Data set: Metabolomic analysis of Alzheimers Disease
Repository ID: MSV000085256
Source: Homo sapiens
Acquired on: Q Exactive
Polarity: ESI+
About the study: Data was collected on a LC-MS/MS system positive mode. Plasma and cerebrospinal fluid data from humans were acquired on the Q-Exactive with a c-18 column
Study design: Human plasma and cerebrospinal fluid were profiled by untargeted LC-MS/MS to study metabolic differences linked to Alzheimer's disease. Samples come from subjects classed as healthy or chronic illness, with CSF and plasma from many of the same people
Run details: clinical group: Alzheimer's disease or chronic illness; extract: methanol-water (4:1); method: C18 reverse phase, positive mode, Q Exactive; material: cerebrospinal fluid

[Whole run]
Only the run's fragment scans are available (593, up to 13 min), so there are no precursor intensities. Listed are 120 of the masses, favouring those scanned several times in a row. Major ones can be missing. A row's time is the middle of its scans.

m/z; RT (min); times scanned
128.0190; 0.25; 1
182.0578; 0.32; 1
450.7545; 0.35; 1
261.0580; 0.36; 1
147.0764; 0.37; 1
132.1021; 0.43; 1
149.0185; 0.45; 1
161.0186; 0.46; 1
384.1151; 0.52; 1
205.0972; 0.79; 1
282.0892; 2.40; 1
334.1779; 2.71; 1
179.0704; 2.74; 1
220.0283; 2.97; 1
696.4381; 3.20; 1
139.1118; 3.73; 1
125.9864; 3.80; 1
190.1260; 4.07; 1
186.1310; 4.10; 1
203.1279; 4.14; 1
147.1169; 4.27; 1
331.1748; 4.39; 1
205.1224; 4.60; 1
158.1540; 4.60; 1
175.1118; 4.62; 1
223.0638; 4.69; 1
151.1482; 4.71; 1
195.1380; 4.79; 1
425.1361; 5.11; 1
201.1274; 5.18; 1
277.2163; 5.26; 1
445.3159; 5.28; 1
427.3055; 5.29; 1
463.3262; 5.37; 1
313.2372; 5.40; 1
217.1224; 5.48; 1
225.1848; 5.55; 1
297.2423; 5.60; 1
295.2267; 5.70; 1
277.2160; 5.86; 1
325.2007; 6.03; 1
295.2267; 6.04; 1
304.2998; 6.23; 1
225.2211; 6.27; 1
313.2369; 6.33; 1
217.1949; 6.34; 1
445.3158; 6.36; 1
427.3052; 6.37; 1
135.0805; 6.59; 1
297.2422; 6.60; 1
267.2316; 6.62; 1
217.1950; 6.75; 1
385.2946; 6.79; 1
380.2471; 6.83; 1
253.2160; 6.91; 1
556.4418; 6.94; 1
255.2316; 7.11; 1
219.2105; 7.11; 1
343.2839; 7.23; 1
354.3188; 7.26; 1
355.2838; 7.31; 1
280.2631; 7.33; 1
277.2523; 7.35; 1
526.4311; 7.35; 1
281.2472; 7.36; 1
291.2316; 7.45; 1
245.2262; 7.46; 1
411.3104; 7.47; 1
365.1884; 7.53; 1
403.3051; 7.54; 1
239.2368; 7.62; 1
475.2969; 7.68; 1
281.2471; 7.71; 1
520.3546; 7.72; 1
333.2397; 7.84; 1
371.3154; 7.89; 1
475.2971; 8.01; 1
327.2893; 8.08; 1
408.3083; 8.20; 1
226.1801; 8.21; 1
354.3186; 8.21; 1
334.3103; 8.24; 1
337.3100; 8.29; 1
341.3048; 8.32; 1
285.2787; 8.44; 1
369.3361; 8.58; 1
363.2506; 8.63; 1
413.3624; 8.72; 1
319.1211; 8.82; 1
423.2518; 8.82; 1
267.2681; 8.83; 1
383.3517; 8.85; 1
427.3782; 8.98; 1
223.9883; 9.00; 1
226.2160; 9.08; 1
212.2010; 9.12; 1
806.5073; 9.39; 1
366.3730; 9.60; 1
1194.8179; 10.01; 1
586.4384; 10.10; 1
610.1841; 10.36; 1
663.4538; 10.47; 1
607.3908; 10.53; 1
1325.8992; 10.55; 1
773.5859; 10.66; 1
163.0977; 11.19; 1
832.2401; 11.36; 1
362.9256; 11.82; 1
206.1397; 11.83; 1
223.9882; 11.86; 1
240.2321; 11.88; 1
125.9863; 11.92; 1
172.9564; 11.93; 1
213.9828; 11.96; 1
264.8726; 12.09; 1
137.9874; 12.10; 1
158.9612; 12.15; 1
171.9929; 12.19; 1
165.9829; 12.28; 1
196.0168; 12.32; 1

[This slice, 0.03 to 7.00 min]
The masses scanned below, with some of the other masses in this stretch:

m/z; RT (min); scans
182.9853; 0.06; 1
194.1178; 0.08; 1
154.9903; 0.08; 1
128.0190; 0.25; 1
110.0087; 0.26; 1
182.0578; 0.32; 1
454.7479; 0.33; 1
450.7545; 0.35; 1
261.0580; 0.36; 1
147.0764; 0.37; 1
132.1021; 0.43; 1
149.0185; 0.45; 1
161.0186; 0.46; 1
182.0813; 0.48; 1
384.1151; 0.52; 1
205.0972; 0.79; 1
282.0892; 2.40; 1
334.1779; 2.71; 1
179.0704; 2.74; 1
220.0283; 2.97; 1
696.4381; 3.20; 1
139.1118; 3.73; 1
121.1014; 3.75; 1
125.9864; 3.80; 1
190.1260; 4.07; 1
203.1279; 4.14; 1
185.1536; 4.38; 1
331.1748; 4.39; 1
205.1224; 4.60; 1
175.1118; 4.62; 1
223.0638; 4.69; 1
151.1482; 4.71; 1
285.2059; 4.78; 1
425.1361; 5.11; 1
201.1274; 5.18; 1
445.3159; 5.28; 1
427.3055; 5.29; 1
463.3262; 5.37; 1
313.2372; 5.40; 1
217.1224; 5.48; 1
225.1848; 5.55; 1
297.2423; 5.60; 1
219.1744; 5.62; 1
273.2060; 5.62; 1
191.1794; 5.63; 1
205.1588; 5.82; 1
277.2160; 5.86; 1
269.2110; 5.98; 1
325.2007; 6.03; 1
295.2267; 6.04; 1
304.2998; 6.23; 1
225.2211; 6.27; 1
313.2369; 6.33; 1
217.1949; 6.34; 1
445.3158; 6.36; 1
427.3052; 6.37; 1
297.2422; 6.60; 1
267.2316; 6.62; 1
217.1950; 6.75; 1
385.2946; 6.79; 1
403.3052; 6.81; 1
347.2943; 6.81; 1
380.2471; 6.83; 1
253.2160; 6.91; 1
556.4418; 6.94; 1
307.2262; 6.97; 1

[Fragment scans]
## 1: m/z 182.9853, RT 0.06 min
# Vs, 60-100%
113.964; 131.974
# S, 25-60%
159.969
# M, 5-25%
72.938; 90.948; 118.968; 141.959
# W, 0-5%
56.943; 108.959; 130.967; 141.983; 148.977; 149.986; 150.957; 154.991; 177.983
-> Reads as inorganic or metal-containing ion.

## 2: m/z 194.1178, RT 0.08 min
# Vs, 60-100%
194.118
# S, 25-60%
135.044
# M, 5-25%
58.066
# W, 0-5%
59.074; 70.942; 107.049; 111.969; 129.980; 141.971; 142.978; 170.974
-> [M]+ of C11H16NO2; best candidate, uncertain: (4-carboxyphenyl)methyl-trimethylazanium, C[N+](C)(C)Cc1ccc(C(=O)O)cc1.
Peaks:
- 194.118: C11H16NO2+ precursor
- 135.044: C8H7O2+
- 107.049: C7H7O+
- 58.066: C3H8N+
Chance of each structure for C11H16NO2 [M]+:
- (4-carboxyphenyl)methyl-trimethylazanium, C[N+](C)(C)Cc1ccc(C(=O)O)cc1 58%
- (3-carboxyphenyl)methyl-trimethylazanium, C[N+](C)(C)Cc1cccc(C(=O)O)c1 6%
- not listed 36%

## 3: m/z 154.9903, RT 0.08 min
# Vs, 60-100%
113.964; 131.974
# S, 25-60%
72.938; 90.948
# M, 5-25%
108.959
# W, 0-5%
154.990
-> Reads as inorganic or metal-containing ion.

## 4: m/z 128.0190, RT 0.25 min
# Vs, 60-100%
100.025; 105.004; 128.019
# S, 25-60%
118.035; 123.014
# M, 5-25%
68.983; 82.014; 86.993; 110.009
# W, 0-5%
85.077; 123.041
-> Reads as magnesium adduct ion (MgC3H6NO3+).

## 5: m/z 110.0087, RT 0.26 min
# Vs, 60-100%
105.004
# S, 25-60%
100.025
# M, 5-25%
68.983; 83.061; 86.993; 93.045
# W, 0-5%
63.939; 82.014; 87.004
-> Reads as magnesium adduct ion (MgC3H4NO2+).

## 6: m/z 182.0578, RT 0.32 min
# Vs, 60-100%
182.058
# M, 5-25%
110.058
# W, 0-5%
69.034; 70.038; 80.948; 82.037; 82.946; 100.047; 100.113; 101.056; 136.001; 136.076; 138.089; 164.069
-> Tentative composition C7H13KNO2+. This ion alone may not settle the call.

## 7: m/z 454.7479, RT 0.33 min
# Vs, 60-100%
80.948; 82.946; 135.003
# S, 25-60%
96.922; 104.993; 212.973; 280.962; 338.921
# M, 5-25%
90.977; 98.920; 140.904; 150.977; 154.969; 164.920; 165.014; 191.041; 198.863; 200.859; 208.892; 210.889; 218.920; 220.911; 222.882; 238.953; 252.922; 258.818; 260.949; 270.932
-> Reads as inorganic or metal-containing ion.

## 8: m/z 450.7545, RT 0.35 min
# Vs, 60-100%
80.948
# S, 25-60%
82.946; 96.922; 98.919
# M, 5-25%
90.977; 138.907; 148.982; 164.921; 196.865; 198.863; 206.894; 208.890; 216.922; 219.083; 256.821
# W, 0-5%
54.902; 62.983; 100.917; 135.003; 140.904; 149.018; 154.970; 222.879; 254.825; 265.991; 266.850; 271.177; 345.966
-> Reads as inorganic or metal-containing ion.

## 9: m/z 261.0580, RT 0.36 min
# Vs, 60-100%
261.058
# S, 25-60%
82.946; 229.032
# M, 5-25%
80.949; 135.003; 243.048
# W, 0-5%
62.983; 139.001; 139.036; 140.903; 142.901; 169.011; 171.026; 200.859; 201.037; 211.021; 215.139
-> Ion C8H14NaO8+, likely [M+Na]+ of C8H14O8; structure open.

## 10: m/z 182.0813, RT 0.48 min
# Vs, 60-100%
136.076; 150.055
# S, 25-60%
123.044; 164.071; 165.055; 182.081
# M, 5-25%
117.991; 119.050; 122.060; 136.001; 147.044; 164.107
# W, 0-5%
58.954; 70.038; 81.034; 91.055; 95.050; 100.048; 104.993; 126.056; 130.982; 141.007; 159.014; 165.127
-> Composition C9H12NO3+; not identified further.
Peaks:
- 182.081: C9H12NO3+ precursor
- 165.055: C9H9O3+
- 164.071: C9H10NO2+
- 150.055: C8H8NO2+
- 147.044: C9H7O2+
- 136.076: C8H10NO+
- 123.044: C7H7O2+
- 122.060: C7H8NO+
- 119.050: C8H7O+
- 91.055: C7H7+

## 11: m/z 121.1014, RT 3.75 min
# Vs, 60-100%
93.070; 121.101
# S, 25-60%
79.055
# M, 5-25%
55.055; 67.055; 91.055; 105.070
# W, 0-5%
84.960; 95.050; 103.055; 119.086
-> Composition C9H13+; not identified further.
Peaks:
- 121.101: C9H13+ precursor
- 105.070: C8H9+
- 93.070: C7H9+
- 91.055: C7H7+
- 79.055: C6H7+
- 67.055: C5H7+
- 55.055: C4H7+
Chance of each structure for C9H14O [M+H-H2O]+:
- cyclonona-2,6-dien-1-ol, OC1C=CCCC=CCC1 6%
- nona-3,5,7-trien-2-ol, CC=CC=CC=CC(C)O 3%
- not listed 91%

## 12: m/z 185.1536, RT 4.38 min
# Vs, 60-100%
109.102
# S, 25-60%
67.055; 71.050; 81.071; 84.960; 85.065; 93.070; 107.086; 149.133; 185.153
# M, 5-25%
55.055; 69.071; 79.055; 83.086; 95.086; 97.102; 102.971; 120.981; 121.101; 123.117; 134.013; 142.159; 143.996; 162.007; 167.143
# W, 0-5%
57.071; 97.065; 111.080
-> Composition C11H21O2+; not identified further.
Peaks:
- 185.153: C11H21O2+ precursor
- 167.143: C11H19O+
- 149.133: C11H17+
- 123.117: C9H15+
- 121.101: C9H13+
- 111.080: C7H11O+
- 109.102: C8H13+
- 107.086: C8H11+
- 97.102: C7H13+
- 97.065: C6H9O+
- 95.086: C7H11+
- 93.070: C7H9+
- 85.065: C5H9O+
- 83.086: C6H11+
- 81.071: C6H9+
- 79.055: C6H7+
- 71.050: C4H7O+
- 69.071: C5H9+
- 67.055: C5H7+
- 55.055: C4H7+
Chance of each structure:
- undecane-2,10-dione, CC(=O)CCCCCCCC(C)=O as [M+H]+ 11%
- 4,6-dihydroxy-9-methyldecan-2-one, CC(=O)CC(O)CC(O)CCC(C)C as [M+H-H2O]+ 4%
- not listed 85%

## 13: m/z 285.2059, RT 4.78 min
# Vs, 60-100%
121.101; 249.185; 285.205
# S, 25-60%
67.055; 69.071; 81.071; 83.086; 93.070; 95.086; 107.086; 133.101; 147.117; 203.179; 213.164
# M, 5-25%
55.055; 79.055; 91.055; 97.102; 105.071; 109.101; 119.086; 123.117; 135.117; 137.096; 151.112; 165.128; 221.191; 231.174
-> Mass differences fit 2 H2O to 249.185, 3 H2O to 231.174, CH2O2 + H2O to 221.191. Small ions: 165.128 C11H17O+, 151.112 C10H15O+, 135.117 C10H15+, 123.117 C9H15+, 121.101 C9H13+, 109.101 C8H13+, 107.086 C8H11+, 97.102 C7H13+, 95.086 C7H11+, 93.070 C7H9+, 83.086 C6H11+, 81.071 C6H9+, 79.055 C6H7+, 69.071 C5H9+, 67.055 C5H7+. Formula: undetermined. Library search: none.

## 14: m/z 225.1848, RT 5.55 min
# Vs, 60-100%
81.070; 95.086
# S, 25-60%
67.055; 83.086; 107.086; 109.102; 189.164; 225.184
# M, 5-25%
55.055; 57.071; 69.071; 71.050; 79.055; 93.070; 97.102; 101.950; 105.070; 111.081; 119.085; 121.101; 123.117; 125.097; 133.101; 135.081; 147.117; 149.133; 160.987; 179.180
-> Composition C14H25O2+; not identified further.
Peaks:
- 225.184: C14H25O2+ precursor
- 189.164: C14H21+
- 179.180: C13H23+
- 149.133: C11H17+
- 147.117: C11H15+
- 125.097: C8H13O+
- 123.117: C9H15+
- 121.101: C9H13+
- 119.085: C9H11+
- 111.081: C7H11O+
- 109.102: C8H13+
- 107.086: C8H11+
- 105.070: C8H9+
- 97.102: C7H13+
- 95.086: C7H11+
- 93.070: C7H9+
- 83.086: C6H11+
- 81.070: C6H9+
- 79.055: C6H7+
- 71.050: C4H7O+
- 69.071: C5H9+
- 67.055: C5H7+
- 57.071: C4H9+
- 55.055: C4H7+

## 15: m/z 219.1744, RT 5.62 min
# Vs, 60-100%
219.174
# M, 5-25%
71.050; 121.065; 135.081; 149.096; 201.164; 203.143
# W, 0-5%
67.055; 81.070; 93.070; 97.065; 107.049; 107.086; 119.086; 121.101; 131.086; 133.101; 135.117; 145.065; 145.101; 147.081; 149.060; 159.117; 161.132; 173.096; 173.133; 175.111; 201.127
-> Composition C15H23O+; not identified further.
Peaks:
- 219.174: C15H23O+ precursor
- 203.143: C14H19O+
- 201.164: C15H21+
- 173.133: C13H17+
- 161.132: C12H17+
- 159.117: C12H15+
- 149.096: C10H13O+
- 147.081: C10H11O+
- 145.101: C11H13+
- 135.117: C10H15+
- 135.081: C9H11O+
- 133.101: C10H13+
- 131.086: C10H11+
- 121.101: C9H13+
- 121.065: C8H9O+
- 119.086: C9H11+
- 107.086: C8H11+
- 107.049: C7H7O+
- 97.065: C6H9O+
- 93.070: C7H9+
- 81.070: C6H9+
- 71.050: C4H7O+
- 67.055: C5H7+

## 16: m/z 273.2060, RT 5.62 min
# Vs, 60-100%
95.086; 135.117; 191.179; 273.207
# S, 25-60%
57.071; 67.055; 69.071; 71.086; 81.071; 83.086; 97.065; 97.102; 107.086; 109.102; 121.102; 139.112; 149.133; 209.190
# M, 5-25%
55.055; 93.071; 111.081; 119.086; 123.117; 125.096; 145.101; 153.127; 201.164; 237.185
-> Ion C15H29O4+, likely [M+H]+ of C15H28O4; structure open. Likely class: Fatty Acyls.
Peaks:
- 273.207: C15H29O4+ precursor
- 237.185: C15H25O2+
- 209.190: C14H25O+
- 201.164: C15H21+
- 191.179: C14H23+
- 153.127: C10H17O+
- 149.133: C11H17+
- 145.101: C11H13+
- 139.112: C9H15O+
- 135.117: C10H15+
- 125.096: C8H13O+
- 123.117: C9H15+
- 121.102: C9H13+
- 119.086: C9H11+
- 111.081: C7H11O+
- 109.102: C8H13+
- 107.086: C8H11+
- 97.102: C7H13+
- 97.065: C6H9O+
- 95.086: C7H11+
- 93.071: C7H9+
- 83.086: C6H11+
- 81.071: C6H9+
- 71.086: C5H11+
- 69.071: C5H9+
- 67.055: C5H7+
- 57.071: C4H9+
- 55.055: C4H7+
Chance of each structure for C15H28O4 [M+H]+:
- Pentadecanedioic acid, O=C(O)CCCCCCCCCCCCCC(=O)O 46%
- not listed 54%

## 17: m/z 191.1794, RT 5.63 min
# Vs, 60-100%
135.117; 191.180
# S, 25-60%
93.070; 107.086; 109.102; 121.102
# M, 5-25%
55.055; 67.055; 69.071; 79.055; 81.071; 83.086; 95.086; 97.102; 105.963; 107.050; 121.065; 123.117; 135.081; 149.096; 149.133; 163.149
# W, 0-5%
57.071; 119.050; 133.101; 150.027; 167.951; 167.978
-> Composition C14H23+; not identified further.
Peaks:
- 191.180: C14H23+ precursor
- 163.149: C12H19+
- 149.133: C11H17+
- 135.117: C10H15+
- 123.117: C9H15+
- 121.102: C9H13+
- 109.102: C8H13+
- 107.086: C8H11+
- 97.102: C7H13+
- 95.086: C7H11+
- 93.070: C7H9+
- 83.086: C6H11+
- 81.071: C6H9+
- 79.055: C6H7+
- 69.071: C5H9+
- 67.055: C5H7+
- 57.071: C4H9+
- 55.055: C4H7+

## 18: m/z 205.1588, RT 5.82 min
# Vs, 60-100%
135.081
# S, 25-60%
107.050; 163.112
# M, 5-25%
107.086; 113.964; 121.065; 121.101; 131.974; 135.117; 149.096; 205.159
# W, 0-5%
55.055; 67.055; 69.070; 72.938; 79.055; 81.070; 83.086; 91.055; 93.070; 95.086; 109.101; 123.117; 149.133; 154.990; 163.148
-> Composition C14H21O+; not identified further.
Peaks:
- 205.159: C14H21O+ precursor
- 163.112: C11H15O+
- 149.133: C11H17+
- 149.096: C10H13O+
- 135.117: C10H15+
- 135.081: C9H11O+
- 121.101: C9H13+
- 121.065: C8H9O+
- 107.086: C8H11+
- 107.050: C7H7O+
- 93.070: C7H9+

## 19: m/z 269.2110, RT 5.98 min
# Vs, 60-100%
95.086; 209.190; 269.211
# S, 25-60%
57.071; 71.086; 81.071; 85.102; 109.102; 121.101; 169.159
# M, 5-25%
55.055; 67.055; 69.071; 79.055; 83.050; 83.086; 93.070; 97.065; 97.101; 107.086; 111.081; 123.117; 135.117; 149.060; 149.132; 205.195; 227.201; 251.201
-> Composition C16H29O3+; not identified further.
Peaks:
- 269.211: C16H29O3+ precursor
- 251.201: C16H27O2+
- 227.201: C14H27O2+
- 209.190: C14H25O+
- 205.195: C15H25+
- 169.159: C11H21O+
- 149.132: C11H17+
- 135.117: C10H15+
- 123.117: C9H15+
- 121.101: C9H13+
- 111.081: C7H11O+
- 109.102: C8H13+
- 107.086: C8H11+
- 97.101: C7H13+
- 97.065: C6H9O+
- 95.086: C7H11+
- 93.070: C7H9+
- 85.102: C6H13+
- 83.086: C6H11+
- 83.050: C5H7O+
- 81.071: C6H9+
- 79.055: C6H7+
- 71.086: C5H11+
- 69.071: C5H9+
- 67.055: C5H7+
- 57.071: C4H9+
- 55.055: C4H7+

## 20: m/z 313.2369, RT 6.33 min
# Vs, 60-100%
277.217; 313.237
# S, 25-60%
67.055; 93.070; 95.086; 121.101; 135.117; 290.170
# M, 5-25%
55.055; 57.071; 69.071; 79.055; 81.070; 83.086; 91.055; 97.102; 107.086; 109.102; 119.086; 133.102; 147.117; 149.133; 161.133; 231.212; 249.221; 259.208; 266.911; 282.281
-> Composition C18H33O4+; not identified further.
Peaks:
- 313.237: C18H33O4+ precursor
- 277.217: C18H29O2+
- 249.221: C17H29O+
- 231.212: C17H27+
- 161.133: C12H17+
- 149.133: C11H17+
- 147.117: C11H15+
- 135.117: C10H15+
- 133.102: C10H13+
- 121.101: C9H13+
- 119.086: C9H11+
- 109.102: C8H13+
- 107.086: C8H11+
- 97.102: C7H13+
- 95.086: C7H11+
- 93.070: C7H9+
- 91.055: C7H7+
- 83.086: C6H11+
- 81.070: C6H9+
- 79.055: C6H7+
- 69.071: C5H9+
- 67.055: C5H7+
- 57.071: C4H9+
- 55.055: C4H7+

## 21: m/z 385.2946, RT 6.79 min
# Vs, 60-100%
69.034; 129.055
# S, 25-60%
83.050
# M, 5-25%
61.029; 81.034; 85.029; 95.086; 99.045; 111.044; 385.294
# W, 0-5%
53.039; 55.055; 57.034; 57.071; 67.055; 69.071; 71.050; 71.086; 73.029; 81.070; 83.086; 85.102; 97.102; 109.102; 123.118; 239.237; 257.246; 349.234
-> Composition C22H41O5+; not identified further. Likely class: Fatty Acyls.
Peaks:
- 385.294: C22H41O5+ precursor
- 129.055: C6H9O3+
- 111.044: C6H7O2+
- 99.045: C5H7O2+
- 95.086: C7H11+
- 85.029: C4H5O2+
- 83.050: C5H7O+
- 81.070: C6H9+
- 81.034: C5H5O+
- 71.086: C5H11+
- 69.034: C4H5O+
- 61.029: C2H5O2+
- 57.071: C4H9+
- 55.055: C4H7+

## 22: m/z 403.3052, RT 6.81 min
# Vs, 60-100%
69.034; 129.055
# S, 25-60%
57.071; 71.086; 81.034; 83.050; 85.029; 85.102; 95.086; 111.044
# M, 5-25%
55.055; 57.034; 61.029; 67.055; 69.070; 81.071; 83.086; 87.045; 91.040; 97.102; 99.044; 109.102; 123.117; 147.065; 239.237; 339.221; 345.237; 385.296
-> [M+H]+ of C22H42O6; a weak lead is Span 40, CCCCCCCCCCCCCCCC(=O)OCC(O)C1OCC(O)C1O or something close to it. Likely class: Fatty Acyls.
Peaks:
- 385.296: C22H41O5+
- 239.237: C16H31O+
- 147.065: C6H11O4+
- 129.055: C6H9O3+
- 123.117: C9H15+
- 111.044: C6H7O2+
- 109.102: C8H13+
- 99.044: C5H7O2+
- 97.102: C7H13+
- 95.086: C7H11+
- 91.040: C3H7O3+
- 87.045: C4H7O2+
- 85.102: C6H13+
- 85.029: C4H5O2+
- 83.086: C6H11+
- 83.050: C5H7O+
- 81.071: C6H9+
- 81.034: C5H5O+
- 71.086: C5H11+
- 69.070: C5H9+
- 69.034: C4H5O+
- 67.055: C5H7+
- 61.029: C2H5O2+
- 57.071: C4H9+
- 57.034: C3H5O+
- 55.055: C4H7+

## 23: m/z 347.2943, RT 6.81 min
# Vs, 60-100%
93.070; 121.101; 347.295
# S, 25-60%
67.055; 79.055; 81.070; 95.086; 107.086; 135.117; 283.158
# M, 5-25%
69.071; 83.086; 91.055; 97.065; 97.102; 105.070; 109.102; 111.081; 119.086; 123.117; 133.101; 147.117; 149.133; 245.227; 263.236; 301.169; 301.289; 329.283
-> Composition C23H39O2+; not identified further.
Peaks:
- 347.295: C23H39O2+ precursor
- 245.227: C18H29+
- 149.133: C11H17+
- 147.117: C11H15+
- 135.117: C10H15+
- 133.101: C10H13+
- 123.117: C9H15+
- 121.101: C9H13+
- 119.086: C9H11+
- 111.081: C7H11O+
- 109.102: C8H13+
- 107.086: C8H11+
- 105.070: C8H9+
- 97.102: C7H13+
- 97.065: C6H9O+
- 95.086: C7H11+
- 93.070: C7H9+
- 91.055: C7H7+
- 83.086: C6H11+
- 81.070: C6H9+
- 79.055: C6H7+
- 69.071: C5H9+
- 67.055: C5H7+

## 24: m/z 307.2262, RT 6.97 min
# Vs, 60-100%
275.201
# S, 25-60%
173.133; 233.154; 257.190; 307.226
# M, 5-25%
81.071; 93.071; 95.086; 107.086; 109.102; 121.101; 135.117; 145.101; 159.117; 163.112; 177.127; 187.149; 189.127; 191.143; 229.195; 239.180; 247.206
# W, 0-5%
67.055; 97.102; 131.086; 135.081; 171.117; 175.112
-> Composition C19H31O3+; not identified further.
Peaks:
- 307.226: C19H31O3+ precursor
- 275.201: C18H27O2+
- 247.206: C17H27O+
- 239.180: C18H23+
- 233.154: C15H21O2+
- 229.195: C17H25+
- 191.143: C13H19O+
- 189.127: C13H17O+
- 187.149: C14H19+
- 175.112: C12H15O+
- 173.133: C13H17+
- 163.112: C11H15O+
- 159.117: C12H15+
- 145.101: C11H13+
- 135.117: C10H15+
- 135.081: C9H11O+
- 131.086: C10H11+
- 121.101: C9H13+
- 109.102: C8H13+
- 107.086: C8H11+
- 97.102: C7H13+
- 95.086: C7H11+
- 93.071: C7H9+
- 81.071: C6H9+
- 67.055: C5H7+
Chance of each structure for C19H30O3 [M+H]+:
- CCC=CCC1=C(CCCCCCCC(=O)OC)CCC1=O (in silico) 8%
- CCCCC=CC1=C(CCCCCCC(=O)OC)C(=O)CC1 5%
- CCCC=CC1=C(CCCCCCCC(=O)OC)C(=O)CC1 5%
- not listed 82%

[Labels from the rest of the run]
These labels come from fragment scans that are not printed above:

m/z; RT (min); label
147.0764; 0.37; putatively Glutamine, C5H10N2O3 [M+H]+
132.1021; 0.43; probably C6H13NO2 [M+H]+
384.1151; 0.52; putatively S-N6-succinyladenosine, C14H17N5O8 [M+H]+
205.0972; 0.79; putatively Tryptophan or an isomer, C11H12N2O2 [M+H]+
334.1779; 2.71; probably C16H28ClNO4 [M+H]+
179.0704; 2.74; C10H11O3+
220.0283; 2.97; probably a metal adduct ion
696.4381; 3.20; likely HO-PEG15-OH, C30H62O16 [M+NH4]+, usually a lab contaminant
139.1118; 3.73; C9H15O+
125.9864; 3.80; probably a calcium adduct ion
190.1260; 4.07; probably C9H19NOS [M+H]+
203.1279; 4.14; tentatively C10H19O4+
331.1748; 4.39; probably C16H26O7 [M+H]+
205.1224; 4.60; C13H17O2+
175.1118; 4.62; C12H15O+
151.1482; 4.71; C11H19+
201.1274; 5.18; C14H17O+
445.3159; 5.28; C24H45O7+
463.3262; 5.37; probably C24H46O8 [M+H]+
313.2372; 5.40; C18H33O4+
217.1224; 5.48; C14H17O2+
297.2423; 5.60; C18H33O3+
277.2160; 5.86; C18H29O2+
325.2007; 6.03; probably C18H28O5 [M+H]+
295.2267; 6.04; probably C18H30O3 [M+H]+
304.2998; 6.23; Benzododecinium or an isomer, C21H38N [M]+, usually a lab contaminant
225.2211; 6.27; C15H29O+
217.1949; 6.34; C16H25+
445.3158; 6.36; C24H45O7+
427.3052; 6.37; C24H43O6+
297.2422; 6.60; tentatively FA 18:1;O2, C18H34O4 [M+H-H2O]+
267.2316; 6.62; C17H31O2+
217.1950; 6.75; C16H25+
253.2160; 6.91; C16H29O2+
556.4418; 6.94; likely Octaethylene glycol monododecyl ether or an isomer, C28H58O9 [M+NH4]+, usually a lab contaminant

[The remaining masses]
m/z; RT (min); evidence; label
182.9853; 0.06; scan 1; probably an inorganic or metal-containing ion
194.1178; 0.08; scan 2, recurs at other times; tentatively (4-carboxyphenyl)methyl-trimethylazanium, C11H16NO2 [M]+, usually a lab contaminant (perhaps background, or a peak's tail)
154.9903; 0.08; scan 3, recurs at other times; probably an inorganic or metal-containing ion (perhaps background, or a peak's tail)
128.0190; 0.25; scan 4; probably a magnesium adduct ion
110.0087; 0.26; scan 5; probably a magnesium adduct ion
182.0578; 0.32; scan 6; tentatively C7H13KNO2+
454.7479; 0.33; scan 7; probably an inorganic or metal-containing ion
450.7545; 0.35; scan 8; probably an inorganic or metal-containing ion
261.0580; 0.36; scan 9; probably C8H14O8 [M+Na]+
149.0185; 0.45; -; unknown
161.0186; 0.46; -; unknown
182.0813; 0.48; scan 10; C9H12NO3+
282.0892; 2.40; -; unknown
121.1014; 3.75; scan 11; C9H13+
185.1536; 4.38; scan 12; C11H21O2+
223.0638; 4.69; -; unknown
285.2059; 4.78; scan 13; unknown
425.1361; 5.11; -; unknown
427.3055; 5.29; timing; probably [M+H-2H2O]+ of the molecule that gives 463.3262 (C24H46O8)
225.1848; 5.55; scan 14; C14H25O2+
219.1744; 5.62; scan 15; C15H23O+
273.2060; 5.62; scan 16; probably C15H28O4 [M+H]+
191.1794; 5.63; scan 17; C14H23+
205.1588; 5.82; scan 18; C14H21O+
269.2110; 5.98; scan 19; C16H29O3+
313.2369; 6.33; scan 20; C18H33O4+
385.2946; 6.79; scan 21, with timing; probably [M+H-H2O]+ of the molecule that gives 403.3052 (tentatively Span 40 or an isomer), usually a lab contaminant
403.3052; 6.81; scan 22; tentatively Span 40 or an isomer, C22H42O6 [M+H]+, usually a lab contaminant
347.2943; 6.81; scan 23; C23H39O2+
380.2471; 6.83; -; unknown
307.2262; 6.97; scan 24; C19H31O3+

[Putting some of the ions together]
- At 5.37 min, 2 masses probably come from one molecule, C24H46O8: 463.3262 [M+H]+ and 427.3055 [M+H-2H2O]+.
- At 6.81 min, 2 masses probably come from one molecule, tentatively Span 40 or an isomer (C22H42O6), usually a lab contaminant: 403.3052 [M+H]+ and 385.2946 [M+H-H2O]+.